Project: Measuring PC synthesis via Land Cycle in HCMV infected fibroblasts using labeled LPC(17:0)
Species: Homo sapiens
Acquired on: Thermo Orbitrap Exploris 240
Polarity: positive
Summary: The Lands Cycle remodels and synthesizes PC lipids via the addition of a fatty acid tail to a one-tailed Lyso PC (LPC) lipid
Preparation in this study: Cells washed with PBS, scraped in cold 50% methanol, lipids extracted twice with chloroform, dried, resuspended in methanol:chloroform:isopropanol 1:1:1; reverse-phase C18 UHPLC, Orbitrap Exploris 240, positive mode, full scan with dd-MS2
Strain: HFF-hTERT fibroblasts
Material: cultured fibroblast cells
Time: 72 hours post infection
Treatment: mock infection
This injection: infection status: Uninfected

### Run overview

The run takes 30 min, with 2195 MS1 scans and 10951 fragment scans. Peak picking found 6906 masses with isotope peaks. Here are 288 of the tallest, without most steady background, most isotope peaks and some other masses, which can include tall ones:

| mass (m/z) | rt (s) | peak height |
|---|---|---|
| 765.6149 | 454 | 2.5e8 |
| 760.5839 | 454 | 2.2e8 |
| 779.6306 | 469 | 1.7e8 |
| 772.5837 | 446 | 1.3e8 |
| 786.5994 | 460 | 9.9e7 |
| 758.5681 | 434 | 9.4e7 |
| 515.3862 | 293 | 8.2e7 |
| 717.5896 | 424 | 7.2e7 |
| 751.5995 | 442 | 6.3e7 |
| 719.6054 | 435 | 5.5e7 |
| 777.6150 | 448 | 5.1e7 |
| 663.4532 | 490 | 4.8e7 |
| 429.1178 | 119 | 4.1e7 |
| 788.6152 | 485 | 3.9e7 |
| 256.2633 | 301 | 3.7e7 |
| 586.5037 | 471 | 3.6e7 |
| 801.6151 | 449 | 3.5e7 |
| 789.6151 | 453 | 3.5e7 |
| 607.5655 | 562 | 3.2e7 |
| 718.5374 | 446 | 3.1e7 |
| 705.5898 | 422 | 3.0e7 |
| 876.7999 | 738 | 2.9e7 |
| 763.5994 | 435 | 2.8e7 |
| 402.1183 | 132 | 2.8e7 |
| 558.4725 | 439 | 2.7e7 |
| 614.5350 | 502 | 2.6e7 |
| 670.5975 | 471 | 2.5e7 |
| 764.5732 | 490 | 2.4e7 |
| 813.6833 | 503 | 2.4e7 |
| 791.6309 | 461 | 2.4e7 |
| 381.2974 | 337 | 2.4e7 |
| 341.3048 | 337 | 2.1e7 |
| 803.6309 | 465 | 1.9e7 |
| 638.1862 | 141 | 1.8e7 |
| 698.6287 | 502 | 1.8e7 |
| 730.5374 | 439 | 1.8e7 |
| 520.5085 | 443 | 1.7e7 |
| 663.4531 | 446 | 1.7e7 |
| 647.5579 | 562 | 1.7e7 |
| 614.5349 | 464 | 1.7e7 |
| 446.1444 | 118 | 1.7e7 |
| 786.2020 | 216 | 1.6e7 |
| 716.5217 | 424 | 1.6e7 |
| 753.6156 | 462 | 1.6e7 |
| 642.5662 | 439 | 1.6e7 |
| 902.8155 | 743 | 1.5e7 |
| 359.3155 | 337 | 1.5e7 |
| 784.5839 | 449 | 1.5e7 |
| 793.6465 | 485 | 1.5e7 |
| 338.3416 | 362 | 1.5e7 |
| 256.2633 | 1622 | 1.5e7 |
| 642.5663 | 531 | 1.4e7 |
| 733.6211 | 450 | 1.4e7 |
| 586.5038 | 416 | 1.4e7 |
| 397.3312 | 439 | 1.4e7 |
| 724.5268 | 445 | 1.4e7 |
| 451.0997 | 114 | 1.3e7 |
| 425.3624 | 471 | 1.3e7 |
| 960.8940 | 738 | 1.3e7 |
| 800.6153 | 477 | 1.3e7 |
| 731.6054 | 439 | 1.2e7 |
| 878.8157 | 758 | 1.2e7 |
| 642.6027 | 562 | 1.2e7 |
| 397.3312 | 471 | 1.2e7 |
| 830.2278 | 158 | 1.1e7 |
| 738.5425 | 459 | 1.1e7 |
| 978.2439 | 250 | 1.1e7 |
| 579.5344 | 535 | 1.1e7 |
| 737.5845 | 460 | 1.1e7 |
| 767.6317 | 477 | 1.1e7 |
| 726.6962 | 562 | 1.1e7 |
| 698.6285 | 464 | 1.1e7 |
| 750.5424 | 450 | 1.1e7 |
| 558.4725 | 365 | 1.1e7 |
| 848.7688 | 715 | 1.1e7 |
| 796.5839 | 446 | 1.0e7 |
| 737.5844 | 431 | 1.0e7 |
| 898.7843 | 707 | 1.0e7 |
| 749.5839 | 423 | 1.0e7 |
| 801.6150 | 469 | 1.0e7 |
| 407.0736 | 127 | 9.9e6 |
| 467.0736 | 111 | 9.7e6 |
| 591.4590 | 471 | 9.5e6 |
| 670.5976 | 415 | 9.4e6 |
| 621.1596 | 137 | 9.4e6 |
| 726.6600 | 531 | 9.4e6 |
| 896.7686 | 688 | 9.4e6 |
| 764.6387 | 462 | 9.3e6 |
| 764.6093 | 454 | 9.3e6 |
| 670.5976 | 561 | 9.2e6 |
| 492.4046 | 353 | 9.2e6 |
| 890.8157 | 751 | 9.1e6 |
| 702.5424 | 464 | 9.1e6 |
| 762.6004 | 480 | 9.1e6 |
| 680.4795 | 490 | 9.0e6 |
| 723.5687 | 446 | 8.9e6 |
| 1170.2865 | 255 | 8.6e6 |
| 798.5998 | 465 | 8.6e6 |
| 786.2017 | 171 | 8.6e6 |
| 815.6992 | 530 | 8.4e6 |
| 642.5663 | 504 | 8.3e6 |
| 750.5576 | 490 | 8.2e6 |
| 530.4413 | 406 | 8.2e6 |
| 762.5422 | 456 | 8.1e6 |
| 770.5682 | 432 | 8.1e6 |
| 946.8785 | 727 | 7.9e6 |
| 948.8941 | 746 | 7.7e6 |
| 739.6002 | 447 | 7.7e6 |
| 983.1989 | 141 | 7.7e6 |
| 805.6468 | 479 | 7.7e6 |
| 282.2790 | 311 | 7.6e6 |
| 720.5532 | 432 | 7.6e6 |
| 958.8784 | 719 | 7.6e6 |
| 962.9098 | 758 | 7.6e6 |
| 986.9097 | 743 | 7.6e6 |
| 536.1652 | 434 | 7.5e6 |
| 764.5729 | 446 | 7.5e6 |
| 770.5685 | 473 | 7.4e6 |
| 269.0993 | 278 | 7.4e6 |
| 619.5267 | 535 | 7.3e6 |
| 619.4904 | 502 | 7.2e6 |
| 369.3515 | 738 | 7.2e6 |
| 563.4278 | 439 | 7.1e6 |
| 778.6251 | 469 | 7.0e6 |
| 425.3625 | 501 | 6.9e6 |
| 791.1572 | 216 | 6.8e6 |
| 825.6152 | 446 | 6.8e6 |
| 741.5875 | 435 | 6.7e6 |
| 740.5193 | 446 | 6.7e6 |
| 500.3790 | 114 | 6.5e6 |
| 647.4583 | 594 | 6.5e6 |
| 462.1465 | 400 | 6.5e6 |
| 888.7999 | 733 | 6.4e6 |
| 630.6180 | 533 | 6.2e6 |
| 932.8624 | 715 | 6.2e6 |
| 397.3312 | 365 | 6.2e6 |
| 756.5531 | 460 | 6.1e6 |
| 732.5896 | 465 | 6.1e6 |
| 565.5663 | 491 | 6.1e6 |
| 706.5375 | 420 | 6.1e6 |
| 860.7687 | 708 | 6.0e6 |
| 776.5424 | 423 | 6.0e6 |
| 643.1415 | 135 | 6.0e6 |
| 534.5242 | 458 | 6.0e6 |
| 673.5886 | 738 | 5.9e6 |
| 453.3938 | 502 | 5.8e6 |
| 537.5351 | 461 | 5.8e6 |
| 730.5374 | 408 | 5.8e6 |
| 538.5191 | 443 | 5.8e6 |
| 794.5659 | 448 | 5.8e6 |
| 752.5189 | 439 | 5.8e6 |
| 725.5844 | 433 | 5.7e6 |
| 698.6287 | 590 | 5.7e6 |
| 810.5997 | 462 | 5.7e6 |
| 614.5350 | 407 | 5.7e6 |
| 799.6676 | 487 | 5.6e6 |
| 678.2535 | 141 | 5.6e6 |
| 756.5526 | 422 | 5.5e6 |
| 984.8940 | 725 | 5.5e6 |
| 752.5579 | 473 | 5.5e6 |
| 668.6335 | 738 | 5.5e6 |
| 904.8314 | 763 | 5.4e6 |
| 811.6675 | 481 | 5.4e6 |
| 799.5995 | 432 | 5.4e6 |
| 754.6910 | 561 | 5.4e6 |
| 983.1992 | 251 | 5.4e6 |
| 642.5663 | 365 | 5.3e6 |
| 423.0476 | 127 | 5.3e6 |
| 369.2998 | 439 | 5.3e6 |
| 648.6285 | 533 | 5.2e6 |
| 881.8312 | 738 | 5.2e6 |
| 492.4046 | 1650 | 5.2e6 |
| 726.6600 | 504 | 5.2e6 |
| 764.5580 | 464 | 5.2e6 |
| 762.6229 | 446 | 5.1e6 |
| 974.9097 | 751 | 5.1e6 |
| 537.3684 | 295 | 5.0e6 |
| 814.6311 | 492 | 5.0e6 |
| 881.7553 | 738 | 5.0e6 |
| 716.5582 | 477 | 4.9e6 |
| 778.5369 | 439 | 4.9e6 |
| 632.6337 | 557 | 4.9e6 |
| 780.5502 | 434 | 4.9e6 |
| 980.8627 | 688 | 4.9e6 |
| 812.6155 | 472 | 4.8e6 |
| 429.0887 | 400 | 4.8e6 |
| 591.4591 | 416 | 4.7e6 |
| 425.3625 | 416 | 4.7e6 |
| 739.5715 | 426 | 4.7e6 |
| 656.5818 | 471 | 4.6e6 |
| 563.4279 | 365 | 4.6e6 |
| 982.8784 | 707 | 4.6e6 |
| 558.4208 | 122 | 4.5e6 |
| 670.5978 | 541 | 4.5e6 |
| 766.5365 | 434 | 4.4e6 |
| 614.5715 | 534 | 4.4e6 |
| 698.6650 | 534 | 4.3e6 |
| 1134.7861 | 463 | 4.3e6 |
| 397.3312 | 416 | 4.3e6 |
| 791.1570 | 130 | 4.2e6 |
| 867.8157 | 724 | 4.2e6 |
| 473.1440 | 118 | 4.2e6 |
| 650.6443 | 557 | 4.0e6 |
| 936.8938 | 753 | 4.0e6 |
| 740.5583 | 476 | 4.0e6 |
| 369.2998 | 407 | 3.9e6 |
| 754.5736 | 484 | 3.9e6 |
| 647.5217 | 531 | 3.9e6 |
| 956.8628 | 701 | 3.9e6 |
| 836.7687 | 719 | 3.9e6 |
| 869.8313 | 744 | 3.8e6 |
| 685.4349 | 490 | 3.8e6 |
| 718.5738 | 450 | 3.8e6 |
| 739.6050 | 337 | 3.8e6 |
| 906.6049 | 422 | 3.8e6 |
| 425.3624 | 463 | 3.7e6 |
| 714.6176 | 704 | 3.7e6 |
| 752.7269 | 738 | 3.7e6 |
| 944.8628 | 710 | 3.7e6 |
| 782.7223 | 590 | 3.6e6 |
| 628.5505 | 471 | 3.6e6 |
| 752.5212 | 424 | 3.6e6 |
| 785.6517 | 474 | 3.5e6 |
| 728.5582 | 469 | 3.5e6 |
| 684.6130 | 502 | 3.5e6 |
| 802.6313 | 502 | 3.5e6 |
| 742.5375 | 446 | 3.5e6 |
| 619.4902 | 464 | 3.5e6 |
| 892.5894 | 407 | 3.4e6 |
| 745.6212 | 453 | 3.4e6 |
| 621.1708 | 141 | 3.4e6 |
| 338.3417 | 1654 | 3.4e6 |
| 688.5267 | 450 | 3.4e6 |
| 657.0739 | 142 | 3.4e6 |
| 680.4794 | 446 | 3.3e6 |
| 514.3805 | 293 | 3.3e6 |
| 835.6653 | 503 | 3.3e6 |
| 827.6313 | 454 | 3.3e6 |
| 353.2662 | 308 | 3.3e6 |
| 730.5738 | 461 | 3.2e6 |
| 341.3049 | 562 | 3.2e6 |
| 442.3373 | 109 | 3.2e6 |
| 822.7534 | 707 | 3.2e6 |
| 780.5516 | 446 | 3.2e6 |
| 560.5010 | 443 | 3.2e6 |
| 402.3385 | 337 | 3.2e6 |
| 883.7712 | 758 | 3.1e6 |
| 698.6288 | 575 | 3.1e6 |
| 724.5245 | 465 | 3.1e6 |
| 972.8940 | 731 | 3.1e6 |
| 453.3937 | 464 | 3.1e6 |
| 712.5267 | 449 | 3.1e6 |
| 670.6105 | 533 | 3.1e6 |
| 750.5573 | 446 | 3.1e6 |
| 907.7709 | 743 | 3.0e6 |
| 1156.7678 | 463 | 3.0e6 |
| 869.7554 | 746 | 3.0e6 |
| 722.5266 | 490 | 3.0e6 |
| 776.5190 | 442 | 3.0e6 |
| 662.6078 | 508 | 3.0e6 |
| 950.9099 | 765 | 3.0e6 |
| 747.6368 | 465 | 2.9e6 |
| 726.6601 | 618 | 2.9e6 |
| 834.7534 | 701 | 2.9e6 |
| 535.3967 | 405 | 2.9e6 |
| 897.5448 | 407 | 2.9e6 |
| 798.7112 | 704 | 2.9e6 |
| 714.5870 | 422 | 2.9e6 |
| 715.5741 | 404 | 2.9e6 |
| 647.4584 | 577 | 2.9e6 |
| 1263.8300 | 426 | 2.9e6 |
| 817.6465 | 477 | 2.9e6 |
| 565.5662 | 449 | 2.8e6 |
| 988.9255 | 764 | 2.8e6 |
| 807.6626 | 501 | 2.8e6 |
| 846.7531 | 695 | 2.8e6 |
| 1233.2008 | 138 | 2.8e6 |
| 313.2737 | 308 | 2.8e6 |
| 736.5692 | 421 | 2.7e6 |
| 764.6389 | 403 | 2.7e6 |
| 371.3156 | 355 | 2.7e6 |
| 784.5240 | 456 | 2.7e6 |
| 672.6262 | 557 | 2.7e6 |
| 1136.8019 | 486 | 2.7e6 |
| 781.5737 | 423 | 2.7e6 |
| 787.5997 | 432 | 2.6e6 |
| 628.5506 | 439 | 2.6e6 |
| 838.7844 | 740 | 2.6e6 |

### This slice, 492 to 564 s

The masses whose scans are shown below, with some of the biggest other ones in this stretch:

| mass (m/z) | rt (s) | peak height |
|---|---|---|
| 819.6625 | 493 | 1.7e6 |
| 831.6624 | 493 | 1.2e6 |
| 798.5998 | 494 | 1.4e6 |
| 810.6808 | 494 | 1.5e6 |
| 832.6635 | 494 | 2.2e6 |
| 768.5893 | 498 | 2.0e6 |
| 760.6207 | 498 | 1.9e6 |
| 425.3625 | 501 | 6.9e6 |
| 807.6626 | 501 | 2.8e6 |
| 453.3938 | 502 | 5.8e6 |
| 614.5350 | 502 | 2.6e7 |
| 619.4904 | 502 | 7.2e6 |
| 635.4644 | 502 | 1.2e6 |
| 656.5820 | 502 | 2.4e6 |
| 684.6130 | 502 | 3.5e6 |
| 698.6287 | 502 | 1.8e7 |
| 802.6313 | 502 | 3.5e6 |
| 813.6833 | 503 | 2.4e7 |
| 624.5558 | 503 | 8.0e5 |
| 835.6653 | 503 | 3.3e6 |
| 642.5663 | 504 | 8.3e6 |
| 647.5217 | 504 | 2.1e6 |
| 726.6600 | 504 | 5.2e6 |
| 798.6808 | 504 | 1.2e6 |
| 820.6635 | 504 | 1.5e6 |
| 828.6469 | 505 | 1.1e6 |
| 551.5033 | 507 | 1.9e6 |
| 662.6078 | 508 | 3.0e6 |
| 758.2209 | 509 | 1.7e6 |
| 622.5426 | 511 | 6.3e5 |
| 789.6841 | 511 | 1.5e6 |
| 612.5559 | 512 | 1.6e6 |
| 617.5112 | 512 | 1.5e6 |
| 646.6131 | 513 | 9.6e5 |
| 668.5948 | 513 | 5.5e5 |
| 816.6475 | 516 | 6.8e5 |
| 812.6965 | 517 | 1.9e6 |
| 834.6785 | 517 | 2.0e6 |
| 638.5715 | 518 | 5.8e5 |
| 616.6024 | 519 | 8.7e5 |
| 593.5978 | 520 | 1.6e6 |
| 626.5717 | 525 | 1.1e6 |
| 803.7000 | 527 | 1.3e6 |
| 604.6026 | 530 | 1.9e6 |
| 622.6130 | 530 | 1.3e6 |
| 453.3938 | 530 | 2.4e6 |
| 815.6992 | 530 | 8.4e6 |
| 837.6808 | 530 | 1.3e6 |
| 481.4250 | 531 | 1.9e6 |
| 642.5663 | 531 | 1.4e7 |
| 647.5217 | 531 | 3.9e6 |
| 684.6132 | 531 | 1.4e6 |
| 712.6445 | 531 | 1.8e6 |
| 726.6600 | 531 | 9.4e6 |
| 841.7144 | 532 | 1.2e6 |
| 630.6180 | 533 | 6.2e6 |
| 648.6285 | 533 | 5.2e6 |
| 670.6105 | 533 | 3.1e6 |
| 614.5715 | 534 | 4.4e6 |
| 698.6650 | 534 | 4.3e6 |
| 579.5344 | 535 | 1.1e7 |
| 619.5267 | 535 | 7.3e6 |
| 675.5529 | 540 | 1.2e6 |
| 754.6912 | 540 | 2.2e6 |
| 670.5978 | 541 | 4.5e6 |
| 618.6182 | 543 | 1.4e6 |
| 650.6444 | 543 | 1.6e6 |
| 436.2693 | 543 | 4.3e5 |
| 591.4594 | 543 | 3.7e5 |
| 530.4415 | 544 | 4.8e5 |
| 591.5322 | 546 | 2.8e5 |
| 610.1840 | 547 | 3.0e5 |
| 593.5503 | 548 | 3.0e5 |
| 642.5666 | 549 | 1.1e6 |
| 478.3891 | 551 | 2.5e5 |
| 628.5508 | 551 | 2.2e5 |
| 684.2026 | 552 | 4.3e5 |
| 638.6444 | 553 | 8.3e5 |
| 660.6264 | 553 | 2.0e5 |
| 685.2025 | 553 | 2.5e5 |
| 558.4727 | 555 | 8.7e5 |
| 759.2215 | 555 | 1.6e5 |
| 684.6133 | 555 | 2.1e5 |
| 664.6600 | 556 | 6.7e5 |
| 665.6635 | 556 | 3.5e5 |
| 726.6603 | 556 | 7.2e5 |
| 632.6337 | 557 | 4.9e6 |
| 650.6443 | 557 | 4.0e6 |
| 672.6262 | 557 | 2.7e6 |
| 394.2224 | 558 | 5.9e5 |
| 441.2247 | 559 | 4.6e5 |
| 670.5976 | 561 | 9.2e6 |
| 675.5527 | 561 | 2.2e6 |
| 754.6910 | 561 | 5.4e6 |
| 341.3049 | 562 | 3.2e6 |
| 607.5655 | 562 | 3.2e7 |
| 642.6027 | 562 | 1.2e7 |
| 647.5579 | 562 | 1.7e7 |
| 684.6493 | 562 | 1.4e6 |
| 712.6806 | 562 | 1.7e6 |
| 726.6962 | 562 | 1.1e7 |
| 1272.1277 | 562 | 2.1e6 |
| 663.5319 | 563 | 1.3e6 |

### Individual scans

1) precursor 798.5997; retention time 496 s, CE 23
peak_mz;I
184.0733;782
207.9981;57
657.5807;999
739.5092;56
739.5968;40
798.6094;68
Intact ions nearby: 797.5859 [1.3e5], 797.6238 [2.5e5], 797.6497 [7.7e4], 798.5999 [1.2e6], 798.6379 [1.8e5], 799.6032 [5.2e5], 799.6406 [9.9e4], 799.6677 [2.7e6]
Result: The ion is C45H85NO8P+.
Peak assignments: 184.0733 C5H15NO4P+ | 657.5807 C43H77O4+ (loss of C2H8NO4P) | 798.6094 C45H85NO8P+ (precursor)

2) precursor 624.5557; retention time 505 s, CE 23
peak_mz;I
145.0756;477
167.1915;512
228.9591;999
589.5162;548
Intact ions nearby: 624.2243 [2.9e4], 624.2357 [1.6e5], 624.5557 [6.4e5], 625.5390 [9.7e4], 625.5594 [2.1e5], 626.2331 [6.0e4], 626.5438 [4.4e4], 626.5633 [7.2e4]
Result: Tentative composition C38H74NO5+. Much of the strong signal is not assigned to this ion.

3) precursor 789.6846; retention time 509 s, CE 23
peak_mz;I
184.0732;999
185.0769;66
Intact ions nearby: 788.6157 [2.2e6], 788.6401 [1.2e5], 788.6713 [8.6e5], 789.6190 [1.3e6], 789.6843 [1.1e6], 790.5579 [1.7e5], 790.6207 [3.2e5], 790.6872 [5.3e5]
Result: Likely formula C45H93N2O6P ([M+H]+, ion C45H94N2O6P+). The spectrum may be mixed.
Peak assignments: 184.0732 C5H15NO4P+

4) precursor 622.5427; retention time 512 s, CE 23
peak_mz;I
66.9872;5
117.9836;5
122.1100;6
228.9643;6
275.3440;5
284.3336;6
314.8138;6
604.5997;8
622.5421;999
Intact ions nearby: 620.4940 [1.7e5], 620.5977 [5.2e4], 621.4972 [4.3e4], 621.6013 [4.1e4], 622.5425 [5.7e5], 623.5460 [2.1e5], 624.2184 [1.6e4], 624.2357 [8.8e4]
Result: Reads as inorganic or metal-containing ion.

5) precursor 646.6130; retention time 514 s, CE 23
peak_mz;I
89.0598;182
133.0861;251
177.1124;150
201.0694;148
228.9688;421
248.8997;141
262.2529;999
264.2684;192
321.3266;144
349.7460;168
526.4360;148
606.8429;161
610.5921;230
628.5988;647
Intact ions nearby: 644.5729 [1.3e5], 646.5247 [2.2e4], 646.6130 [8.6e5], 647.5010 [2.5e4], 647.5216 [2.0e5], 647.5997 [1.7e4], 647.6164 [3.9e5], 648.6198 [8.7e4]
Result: Probably Cer 42:3;O2, C42H79NO3, as [M+H]+.

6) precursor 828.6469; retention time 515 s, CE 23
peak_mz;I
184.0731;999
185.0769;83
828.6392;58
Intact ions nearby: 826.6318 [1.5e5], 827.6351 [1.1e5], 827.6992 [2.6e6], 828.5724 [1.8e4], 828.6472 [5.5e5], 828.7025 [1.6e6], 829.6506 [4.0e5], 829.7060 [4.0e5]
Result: Likely formula C47H90NO8P ([M+H]+, ion C47H91NO8P+). Likely class: Glycerophospholipids.
Peak assignments: 184.0731 C5H15NO4P+ | 828.6392 C47H91NO8P+ (precursor)

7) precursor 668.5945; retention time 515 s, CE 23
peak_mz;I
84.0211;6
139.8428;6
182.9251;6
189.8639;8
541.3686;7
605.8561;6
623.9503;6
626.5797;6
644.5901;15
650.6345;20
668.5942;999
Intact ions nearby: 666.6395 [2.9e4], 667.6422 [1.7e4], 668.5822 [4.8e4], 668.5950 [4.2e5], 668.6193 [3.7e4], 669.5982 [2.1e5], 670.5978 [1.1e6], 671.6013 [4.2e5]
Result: Comes out with scan 5, and together they fit one molecule, C42H79NO3, as [M+H]+ there and [M+Na]+ here. That would make the ion C42H79NNaO3+.

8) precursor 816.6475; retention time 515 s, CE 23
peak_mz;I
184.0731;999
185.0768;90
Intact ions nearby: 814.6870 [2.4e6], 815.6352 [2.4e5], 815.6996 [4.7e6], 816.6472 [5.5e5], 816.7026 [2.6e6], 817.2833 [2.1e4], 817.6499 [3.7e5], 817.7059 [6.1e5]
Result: Likely formula C46H90NO8P ([M+H]+, ion C46H91NO8P+). Likely class: Glycerophospholipids.
Peak assignments: 184.0731 C5H15NO4P+

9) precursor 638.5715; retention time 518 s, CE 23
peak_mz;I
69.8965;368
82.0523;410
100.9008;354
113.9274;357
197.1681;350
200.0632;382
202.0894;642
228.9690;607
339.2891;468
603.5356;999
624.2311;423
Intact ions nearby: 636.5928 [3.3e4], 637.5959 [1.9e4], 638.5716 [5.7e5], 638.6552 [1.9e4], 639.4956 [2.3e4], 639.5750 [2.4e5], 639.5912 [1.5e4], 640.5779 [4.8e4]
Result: diacylglycerol; DG 18:1_18:1; C39H72O5; [M+NH4]+.
Peak assignments: 339.2891 C21H39O3+ | 603.5356 C39H71O4+ (loss of H2O + NH3)

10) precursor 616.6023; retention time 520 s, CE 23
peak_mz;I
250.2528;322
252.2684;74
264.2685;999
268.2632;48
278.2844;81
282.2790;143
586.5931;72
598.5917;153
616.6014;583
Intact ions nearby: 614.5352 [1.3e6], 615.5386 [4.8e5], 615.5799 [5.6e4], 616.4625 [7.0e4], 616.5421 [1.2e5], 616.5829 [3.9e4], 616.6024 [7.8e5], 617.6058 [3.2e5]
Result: The ion is C41H78NO2+. Likely class: Sphingolipids.
Peak assignments: 250.2528 C17H32N+ | 252.2684 C17H34N+ | 264.2685 C18H34N+ | 268.2632 C17H34NO+ | 278.2844 C19H36N+ | 282.2790 C18H36NO+ | 586.5931 C40H76NO+ (loss of CH2O) | 598.5917 C41H76NO+ (loss of H2O) | 616.6014 C41H78NO2+ (precursor)

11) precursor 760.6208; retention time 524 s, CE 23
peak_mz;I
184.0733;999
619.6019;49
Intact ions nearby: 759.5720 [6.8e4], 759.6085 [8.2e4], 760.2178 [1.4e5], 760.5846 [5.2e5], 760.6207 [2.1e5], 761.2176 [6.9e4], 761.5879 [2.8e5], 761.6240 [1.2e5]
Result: Likely formula C43H86NO7P ([M+H]+, ion C43H87NO7P+). Likely class: Glycerophospholipids.
Peak assignments: 184.0733 C5H15NO4P+ | 619.6019 C41H79O3+ (loss of C2H8NO4P)

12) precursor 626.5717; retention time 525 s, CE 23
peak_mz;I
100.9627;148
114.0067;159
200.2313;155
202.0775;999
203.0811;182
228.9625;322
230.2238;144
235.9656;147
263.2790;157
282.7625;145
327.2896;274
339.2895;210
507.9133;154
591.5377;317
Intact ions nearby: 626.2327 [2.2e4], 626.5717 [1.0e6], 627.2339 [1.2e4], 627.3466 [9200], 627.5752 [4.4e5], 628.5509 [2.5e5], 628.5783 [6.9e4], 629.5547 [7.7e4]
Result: Level 3: DG 17:0_18:1 | C38H72O5 | [M+NH4]+.
Peak assignments: 327.2896 C20H39O3+ | 339.2895 C21H39O3+

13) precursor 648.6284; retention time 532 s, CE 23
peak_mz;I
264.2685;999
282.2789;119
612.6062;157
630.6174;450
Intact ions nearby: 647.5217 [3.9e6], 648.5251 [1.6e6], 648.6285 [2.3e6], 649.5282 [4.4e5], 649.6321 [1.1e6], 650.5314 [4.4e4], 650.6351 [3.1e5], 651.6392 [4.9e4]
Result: Tentatively the lipid Cer 42:2;O2 (C42H81NO3, [M+H]+).
Peak assignments: 264.2685 C18H34N+ | 282.2789 C18H36NO+ | 612.6062 C42H78NO+ (loss of 2 H2O) | 630.6174 C42H80NO2+ (loss of H2O)

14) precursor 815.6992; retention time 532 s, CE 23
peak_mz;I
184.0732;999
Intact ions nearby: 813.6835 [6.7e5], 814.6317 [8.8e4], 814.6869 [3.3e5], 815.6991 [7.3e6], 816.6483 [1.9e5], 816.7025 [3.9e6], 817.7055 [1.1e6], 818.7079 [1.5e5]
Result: Likely formula C47H95N2O6P ([M+H]+, ion C47H96N2O6P+). Likely class: Sphingolipids.
Peak assignments: 184.0732 C5H15NO4P+

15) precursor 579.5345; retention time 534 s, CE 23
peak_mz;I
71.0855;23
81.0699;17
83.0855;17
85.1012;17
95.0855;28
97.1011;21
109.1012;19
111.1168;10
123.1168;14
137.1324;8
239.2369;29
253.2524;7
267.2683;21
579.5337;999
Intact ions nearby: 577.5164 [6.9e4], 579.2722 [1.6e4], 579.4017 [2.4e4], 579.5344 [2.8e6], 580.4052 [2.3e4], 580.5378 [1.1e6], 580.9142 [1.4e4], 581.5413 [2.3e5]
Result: The ion is C37H71O4+. Likely class: Glycerolipids.
Peak assignments: 71.0855 C5H11+ | 81.0699 C6H9+ | 83.0855 C6H11+ | 85.1012 C6H13+ | 95.0855 C7H11+ | 97.1011 C7H13+ | 109.1012 C8H13+ | 111.1168 C8H15+ | 123.1168 C9H15+ | 137.1324 C10H17+ | 239.2369 C16H31O+ | 253.2524 C17H33O+ | 267.2683 C18H35O+ | 579.5337 C37H71O4+ (precursor)

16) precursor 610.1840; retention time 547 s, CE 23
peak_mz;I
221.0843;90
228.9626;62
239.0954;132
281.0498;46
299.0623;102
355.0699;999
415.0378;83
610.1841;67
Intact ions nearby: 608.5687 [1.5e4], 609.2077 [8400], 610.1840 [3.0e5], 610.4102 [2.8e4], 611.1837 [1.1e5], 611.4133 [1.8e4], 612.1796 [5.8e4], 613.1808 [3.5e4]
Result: Reads as siloxane background ion.

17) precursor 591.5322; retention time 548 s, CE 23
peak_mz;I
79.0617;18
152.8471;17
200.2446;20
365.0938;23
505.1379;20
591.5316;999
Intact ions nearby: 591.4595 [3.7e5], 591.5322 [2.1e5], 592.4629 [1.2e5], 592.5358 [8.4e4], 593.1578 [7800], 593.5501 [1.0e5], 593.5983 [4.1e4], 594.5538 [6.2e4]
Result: Tentative composition C36H72NaO4+. This scan alone may not settle the call. The spectrum may be mixed.

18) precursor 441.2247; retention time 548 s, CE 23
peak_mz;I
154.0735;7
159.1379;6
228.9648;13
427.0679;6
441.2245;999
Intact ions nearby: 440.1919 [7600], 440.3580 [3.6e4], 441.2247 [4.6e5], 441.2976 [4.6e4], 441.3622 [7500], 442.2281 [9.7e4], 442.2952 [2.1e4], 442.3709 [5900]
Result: Tentative composition C24H34NaO6+. Another ion of the same compound would help confirm this.

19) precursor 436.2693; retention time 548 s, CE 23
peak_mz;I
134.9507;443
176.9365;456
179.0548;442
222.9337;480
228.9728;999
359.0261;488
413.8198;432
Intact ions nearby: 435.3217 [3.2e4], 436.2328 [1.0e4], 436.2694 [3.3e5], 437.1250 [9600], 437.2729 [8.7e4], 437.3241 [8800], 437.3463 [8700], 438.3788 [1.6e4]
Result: Tentative composition C24H38NO6+. This scan alone may not settle the call. Much of the strong signal is not assigned to this ion.

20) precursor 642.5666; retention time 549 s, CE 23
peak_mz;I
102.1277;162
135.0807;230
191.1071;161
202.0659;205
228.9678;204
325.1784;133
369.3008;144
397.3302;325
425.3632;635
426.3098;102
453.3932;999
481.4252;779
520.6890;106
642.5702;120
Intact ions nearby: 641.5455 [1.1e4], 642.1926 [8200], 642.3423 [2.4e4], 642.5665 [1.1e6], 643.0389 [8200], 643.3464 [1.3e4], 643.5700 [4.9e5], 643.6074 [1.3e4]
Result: Tentative composition C38H76NO6+.
Peak assignments: 135.0807 C9H11O+ | 191.1071 C12H15O2+ | 369.3008 C22H41O4+ | 397.3302 C24H45O4+ | 425.3632 C26H49O4+ | 453.3932 C28H53O4+ (loss of C10H23NO2) | 481.4252 C30H57O4+ (loss of C8H19NO2) | 642.5702 C38H76NO6+ (precursor)

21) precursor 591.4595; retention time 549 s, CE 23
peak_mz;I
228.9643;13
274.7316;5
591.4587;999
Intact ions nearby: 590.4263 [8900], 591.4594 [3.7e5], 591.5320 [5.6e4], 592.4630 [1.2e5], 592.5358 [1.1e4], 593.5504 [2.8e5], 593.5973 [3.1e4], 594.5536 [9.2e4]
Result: Tentative composition C34H64NaO6+. This scan alone may not settle the call.

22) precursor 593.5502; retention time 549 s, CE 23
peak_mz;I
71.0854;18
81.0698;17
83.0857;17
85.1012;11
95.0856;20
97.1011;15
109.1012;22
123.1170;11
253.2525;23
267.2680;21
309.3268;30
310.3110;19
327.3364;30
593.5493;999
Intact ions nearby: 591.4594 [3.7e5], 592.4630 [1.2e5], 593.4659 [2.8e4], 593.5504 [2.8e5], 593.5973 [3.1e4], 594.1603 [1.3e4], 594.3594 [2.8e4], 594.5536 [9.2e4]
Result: Tentative composition C38H73O4+.
Peak assignments: 71.0854 C5H11+ | 81.0698 C6H9+ | 83.0857 C6H11+ | 85.1012 C6H13+ | 95.0856 C7H11+ | 97.1011 C7H13+ | 109.1012 C8H13+ | 123.1170 C9H15+ | 253.2525 C17H33O+ | 267.2680 C18H35O+ | 593.5493 C38H73O4+ (precursor)

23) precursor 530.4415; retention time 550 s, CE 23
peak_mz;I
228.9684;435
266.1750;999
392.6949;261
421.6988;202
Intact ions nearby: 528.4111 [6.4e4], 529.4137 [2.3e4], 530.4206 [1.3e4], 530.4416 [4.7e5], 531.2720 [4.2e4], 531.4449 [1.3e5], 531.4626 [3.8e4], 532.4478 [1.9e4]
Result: Tentative composition C30H60NO6+. This scan alone may not settle the call.
Peak assignments: 266.1750 C15H24NO3+

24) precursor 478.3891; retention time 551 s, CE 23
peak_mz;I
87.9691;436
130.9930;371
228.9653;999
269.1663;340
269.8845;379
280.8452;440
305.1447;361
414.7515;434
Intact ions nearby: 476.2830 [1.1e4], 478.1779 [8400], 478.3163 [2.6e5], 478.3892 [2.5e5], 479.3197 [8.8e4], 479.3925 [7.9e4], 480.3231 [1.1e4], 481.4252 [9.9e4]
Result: Tentative composition C29H52NO4+. Much of the strong signal is not assigned to this ion. The spectrum may be mixed.

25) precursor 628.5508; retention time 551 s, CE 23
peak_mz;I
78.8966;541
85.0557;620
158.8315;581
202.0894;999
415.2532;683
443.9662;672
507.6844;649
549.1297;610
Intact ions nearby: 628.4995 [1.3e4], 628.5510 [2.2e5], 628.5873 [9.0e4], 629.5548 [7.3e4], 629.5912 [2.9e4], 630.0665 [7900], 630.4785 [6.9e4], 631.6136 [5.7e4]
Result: Tentative composition C37H74NO6+. This scan alone may not settle the call. Much of the strong signal is not assigned to this ion.

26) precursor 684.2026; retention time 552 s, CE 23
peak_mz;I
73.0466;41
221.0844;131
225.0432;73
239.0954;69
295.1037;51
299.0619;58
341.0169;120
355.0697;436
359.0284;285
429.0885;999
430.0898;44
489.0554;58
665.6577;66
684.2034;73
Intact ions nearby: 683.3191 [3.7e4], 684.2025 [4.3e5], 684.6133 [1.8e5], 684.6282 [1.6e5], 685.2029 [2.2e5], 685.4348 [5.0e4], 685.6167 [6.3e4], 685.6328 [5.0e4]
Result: Reads as siloxane background ion.

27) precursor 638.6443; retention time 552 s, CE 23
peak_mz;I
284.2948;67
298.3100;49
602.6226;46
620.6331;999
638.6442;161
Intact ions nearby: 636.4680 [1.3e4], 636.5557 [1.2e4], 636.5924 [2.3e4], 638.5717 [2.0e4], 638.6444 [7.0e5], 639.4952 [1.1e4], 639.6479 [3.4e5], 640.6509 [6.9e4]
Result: Probably Cer 41:0;O2, C41H83NO3, as [M+H]+.
Peak assignments: 284.2948 C18H38NO+ | 298.3100 C19H40NO+ | 602.6226 C41H80NO+ (loss of 2 H2O) | 620.6331 C41H82NO2+ (loss of H2O) | 638.6442 C41H84NO3+ (precursor)

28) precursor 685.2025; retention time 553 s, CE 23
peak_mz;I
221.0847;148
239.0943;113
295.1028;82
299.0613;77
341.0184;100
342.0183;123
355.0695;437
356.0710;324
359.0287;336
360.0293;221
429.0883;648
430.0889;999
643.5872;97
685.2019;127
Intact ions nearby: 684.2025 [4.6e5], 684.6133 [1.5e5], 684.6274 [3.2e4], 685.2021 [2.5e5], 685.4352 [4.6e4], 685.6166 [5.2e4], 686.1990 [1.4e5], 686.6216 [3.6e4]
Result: Reads as siloxane background ion. The spectrum may be mixed.

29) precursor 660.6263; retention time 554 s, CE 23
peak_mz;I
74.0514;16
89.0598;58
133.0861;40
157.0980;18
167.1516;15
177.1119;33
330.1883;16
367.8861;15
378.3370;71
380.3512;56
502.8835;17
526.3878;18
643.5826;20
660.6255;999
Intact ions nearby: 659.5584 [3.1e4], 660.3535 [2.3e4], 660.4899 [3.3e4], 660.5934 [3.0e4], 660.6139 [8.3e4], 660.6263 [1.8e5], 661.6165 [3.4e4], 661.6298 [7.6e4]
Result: Appears at about the same time as scan 27, and the two masses fit one molecule, C41H83NO3, as [M+H]+ there and [M+Na]+ here. So this ion is probably C41H83NNaO3+.

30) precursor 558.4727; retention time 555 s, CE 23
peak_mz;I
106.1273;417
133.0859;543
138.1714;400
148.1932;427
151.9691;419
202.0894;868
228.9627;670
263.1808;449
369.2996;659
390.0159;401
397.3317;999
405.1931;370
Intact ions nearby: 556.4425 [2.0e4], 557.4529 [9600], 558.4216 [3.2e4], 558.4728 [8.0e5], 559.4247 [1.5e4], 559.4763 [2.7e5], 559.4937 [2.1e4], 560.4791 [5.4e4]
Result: Tentative composition C32H64NO6+.

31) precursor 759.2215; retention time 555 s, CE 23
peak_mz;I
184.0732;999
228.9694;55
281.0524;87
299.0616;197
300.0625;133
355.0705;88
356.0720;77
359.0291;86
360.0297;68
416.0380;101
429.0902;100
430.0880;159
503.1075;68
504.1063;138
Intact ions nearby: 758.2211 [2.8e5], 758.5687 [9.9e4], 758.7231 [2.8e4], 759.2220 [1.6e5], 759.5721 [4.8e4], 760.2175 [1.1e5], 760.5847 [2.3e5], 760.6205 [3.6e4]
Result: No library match. No confident formula. The spectrum may be mixed.

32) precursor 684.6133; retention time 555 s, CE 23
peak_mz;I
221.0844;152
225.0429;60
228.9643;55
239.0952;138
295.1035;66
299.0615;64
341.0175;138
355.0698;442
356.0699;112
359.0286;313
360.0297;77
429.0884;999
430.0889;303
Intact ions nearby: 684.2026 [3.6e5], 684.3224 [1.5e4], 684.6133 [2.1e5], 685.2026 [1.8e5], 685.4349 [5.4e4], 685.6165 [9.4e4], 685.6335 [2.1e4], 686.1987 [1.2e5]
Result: Reads as siloxane background ion. The spectrum may be mixed.

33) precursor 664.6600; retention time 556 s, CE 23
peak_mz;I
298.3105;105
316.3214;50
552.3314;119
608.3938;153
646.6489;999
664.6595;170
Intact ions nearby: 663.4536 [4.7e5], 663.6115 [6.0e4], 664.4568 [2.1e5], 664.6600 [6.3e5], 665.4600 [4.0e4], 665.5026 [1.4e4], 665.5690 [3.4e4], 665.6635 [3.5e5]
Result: Tentatively the lipid Cer 43:1;O2 (C43H85NO3, [M+H]+).
Peak assignments: 298.3105 C19H40NO+ | 316.3214 C19H42NO2+ | 646.6489 C43H84NO2+ (loss of H2O) | 664.6595 C43H86NO3+ (precursor)

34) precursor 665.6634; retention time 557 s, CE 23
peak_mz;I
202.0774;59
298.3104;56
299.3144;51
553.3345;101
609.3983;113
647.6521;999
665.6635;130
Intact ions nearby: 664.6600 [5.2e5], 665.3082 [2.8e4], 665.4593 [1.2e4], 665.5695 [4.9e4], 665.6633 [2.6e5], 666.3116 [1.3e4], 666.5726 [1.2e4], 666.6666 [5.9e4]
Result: The ion is C43H86NO3+. What was isolated is the M+1 isotope of that ion.

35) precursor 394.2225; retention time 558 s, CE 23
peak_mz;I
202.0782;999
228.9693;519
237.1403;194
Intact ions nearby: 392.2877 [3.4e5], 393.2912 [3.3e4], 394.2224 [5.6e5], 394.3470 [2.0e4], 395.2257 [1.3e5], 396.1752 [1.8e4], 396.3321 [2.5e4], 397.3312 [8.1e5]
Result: Tentative composition C21H32NO6+. Another ion of the same compound would help confirm this.
Peak assignments: 202.0782 C16H10+•

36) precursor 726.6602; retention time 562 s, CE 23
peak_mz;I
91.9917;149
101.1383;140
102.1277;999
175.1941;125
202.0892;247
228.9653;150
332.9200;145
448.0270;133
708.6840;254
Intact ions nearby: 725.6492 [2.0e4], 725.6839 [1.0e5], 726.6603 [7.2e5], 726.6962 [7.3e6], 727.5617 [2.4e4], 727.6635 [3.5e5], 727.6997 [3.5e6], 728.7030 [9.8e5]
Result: Tentative composition C44H88NO6+. The spectrum may be mixed.

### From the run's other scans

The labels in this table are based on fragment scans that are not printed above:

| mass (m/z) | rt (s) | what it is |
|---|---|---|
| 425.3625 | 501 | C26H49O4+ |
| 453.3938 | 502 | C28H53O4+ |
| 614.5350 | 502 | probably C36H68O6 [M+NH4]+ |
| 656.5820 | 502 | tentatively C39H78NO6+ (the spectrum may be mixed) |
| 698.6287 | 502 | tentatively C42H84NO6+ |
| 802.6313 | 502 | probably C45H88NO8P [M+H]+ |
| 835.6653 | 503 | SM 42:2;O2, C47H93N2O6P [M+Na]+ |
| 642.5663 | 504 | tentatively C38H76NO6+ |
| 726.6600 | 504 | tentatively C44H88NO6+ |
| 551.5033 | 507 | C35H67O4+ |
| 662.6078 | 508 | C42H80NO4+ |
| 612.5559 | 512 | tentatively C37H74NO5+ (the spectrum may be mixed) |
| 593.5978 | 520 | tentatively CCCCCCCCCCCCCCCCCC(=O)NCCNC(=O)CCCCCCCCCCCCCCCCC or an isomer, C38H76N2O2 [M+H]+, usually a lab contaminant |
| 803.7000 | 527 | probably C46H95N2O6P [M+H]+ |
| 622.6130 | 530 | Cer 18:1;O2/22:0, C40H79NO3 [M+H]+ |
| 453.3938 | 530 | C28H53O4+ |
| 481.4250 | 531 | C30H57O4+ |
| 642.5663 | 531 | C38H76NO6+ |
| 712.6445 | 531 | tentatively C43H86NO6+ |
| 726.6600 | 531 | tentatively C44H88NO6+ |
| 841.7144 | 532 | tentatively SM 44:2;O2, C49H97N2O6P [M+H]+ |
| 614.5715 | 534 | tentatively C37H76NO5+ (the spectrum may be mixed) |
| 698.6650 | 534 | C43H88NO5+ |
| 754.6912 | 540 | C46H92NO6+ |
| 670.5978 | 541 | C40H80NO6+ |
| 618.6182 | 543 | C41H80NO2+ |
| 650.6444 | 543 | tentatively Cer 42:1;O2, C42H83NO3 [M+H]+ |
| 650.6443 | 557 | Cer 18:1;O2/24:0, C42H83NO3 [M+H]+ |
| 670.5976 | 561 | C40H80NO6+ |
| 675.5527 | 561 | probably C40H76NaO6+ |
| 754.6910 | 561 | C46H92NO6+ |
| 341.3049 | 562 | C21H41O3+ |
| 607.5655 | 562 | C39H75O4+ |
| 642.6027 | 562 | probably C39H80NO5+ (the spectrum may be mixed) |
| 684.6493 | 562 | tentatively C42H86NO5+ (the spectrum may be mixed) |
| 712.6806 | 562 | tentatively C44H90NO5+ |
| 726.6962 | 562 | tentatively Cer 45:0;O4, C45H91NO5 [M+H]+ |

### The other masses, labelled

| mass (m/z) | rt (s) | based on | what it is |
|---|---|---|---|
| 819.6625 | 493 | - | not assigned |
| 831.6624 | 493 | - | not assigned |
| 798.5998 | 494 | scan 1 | C45H85NO8P+ |
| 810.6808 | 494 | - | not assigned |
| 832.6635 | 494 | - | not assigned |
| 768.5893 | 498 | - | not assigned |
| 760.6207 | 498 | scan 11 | probably C43H86NO7P [M+H]+ |
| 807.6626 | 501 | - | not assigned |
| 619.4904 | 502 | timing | probably [M+Na]+ of the molecule that gives 614.5350 (C36H68O6) |
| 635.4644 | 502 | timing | probably [M+K]+ of the molecule that gives 614.5350 (C36H68O6) |
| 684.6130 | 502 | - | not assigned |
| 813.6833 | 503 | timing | probably [M+H]+ of the molecule that gives 835.6653 (SM 42:2;O2) |
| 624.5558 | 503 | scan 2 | tentatively C38H74NO5+ (the spectrum may be mixed) |
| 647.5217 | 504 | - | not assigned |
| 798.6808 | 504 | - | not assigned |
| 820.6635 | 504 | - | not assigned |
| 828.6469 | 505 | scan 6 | probably C47H90NO8P [M+H]+ |
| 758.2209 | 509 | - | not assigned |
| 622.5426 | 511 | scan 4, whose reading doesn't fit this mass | not assigned |
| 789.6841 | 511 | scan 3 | probably C45H93N2O6P [M+H]+ (the spectrum may be mixed) |
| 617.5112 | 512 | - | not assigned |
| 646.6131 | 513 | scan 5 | likely Cer 42:3;O2, C42H79NO3 [M+H]+ |
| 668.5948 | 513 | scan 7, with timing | probably [M+Na]+ of the molecule that gives 646.6131 (likely Cer 42:3;O2) |
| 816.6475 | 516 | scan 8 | probably C46H90NO8P [M+H]+ |
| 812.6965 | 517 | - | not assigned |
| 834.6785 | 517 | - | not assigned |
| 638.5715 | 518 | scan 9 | DG 18:1_18:1, C39H72O5 [M+NH4]+ |
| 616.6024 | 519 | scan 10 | C41H78NO2+ |
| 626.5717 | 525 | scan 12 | DG 17:0_18:1, C38H72O5 [M+NH4]+ |
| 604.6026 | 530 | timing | probably [M+H-H2O]+ of the molecule that gives 622.6130 (Cer 18:1;O2/22:0) |
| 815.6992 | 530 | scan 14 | probably C47H95N2O6P [M+H]+ |
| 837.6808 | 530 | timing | probably [M+Na]+ of the molecule that gives 815.6992 (C47H95N2O6P) |
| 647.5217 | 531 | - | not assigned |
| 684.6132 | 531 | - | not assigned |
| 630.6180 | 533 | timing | probably [M+H-H2O]+ of the molecule that gives 648.6285 (tentatively Cer 42:2;O2) |
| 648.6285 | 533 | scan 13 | tentatively Cer 42:2;O2, C42H81NO3 [M+H]+ |
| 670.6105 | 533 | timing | probably [M+Na]+ of the molecule that gives 648.6285 (tentatively Cer 42:2;O2) |
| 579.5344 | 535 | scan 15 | C37H71O4+ |
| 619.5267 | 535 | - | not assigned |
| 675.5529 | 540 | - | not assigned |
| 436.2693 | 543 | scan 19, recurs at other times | tentatively C24H38NO6+ (the spectrum may be mixed) (perhaps background, or a peak's tail) |
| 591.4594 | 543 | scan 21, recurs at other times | tentatively C34H64NaO6+ (perhaps background, or a peak's tail) |
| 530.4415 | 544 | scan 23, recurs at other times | tentatively C30H60NO6+ (perhaps background, or a peak's tail) |
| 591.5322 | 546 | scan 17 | tentatively C36H72NaO4+ (the spectrum may be mixed) |
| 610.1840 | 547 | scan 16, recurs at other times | probably a siloxane background ion (perhaps background, or a peak's tail) |
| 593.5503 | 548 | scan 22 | tentatively C38H73O4+ |
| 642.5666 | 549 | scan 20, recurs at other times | tentatively C38H76NO6+ (perhaps background, or a peak's tail) |
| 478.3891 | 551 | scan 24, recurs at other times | tentatively C29H52NO4+ (the spectrum may be mixed) (perhaps background, or a peak's tail) |
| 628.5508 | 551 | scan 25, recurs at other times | tentatively C37H74NO6+ (the spectrum may be mixed) (perhaps background, or a peak's tail) |
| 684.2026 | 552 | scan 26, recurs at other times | probably a siloxane background ion (perhaps background, or a peak's tail) |
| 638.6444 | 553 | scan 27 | likely Cer 41:0;O2, C41H83NO3 [M+H]+ |
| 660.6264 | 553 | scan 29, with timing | probably [M+Na]+ of the molecule that gives 638.6444 (likely Cer 41:0;O2) |
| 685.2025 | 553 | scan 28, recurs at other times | probably a siloxane background ion (perhaps background, or a peak's tail) |
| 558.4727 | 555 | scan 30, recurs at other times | tentatively C32H64NO6+ (perhaps background, or a peak's tail) |
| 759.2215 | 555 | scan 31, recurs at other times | not assigned (perhaps background, or a peak's tail) |
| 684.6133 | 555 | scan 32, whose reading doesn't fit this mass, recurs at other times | not assigned (perhaps background, or a peak's tail) |
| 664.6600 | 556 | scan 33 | tentatively Cer 43:1;O2, C43H85NO3 [M+H]+ |
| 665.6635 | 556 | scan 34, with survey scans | probably an isotope peak of 664.6600 |
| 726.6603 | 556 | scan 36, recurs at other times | tentatively C44H88NO6+ (the spectrum may be mixed) (perhaps background, or a peak's tail) |
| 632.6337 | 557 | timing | probably [M+H-H2O]+ of the molecule that gives 650.6443 (Cer 18:1;O2/24:0) |
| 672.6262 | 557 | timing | probably [M+Na]+ of the molecule that gives 650.6443 (Cer 18:1;O2/24:0) |
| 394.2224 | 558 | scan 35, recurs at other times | tentatively C21H32NO6+ (perhaps background, or a peak's tail) |
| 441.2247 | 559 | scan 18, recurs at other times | tentatively C24H34NaO6+ (perhaps background, or a peak's tail) |
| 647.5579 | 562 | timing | probably [M+Na]+ of the molecule that gives 642.6027 (C39H76O5) |
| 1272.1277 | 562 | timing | probably [2M+Na]+ of the molecule that gives 642.6027 (C39H76O5) |
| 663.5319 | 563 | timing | probably [M+K]+ of the molecule that gives 642.6027 (C39H76O5) |

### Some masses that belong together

- At 502 s, 3 masses probably come from one molecule, C36H68O6: 614.5350 [M+NH4]+, 619.4904 [M+Na]+ and 635.4644 [M+K]+.
- At 503 s, 2 masses probably come from one molecule, SM 42:2;O2 (C47H93N2O6P): 835.6653 [M+Na]+ and 813.6833 [M+H]+.
- At 513 s, 2 masses probably come from one molecule, likely Cer 42:3;O2 (C42H79NO3): 646.6131 [M+H]+ and 668.5948 [M+Na]+.
- At 530 s, 2 masses probably come from one molecule, Cer 18:1;O2/22:0 (C40H79NO3): 622.6130 [M+H]+ and 604.6026 [M+H-H2O]+.
- At 530 s, 2 masses probably come from one molecule, C47H95N2O6P: 815.6992 [M+H]+ and 837.6808 [M+Na]+.
- At 533 s, 3 masses probably come from one molecule, tentatively Cer 42:2;O2 (C42H81NO3): 648.6285 [M+H]+, 670.6105 [M+Na]+ and 630.6180 [M+H-H2O]+.
- At 553 s, 2 masses probably come from one molecule, likely Cer 41:0;O2 (C41H83NO3): 638.6444 [M+H]+ and 660.6264 [M+Na]+.
- At 557 s, 3 masses probably come from one molecule, Cer 18:1;O2/24:0 (C42H83NO3): 650.6443 [M+H]+, 672.6262 [M+Na]+ and 632.6337 [M+H-H2O]+.
- At 562 s, 4 masses probably come from one molecule, C39H76O5: 642.6027 [M+NH4]+, 647.5579 [M+Na]+, 663.5319 [M+K]+ and 1272.1277 [2M+Na]+.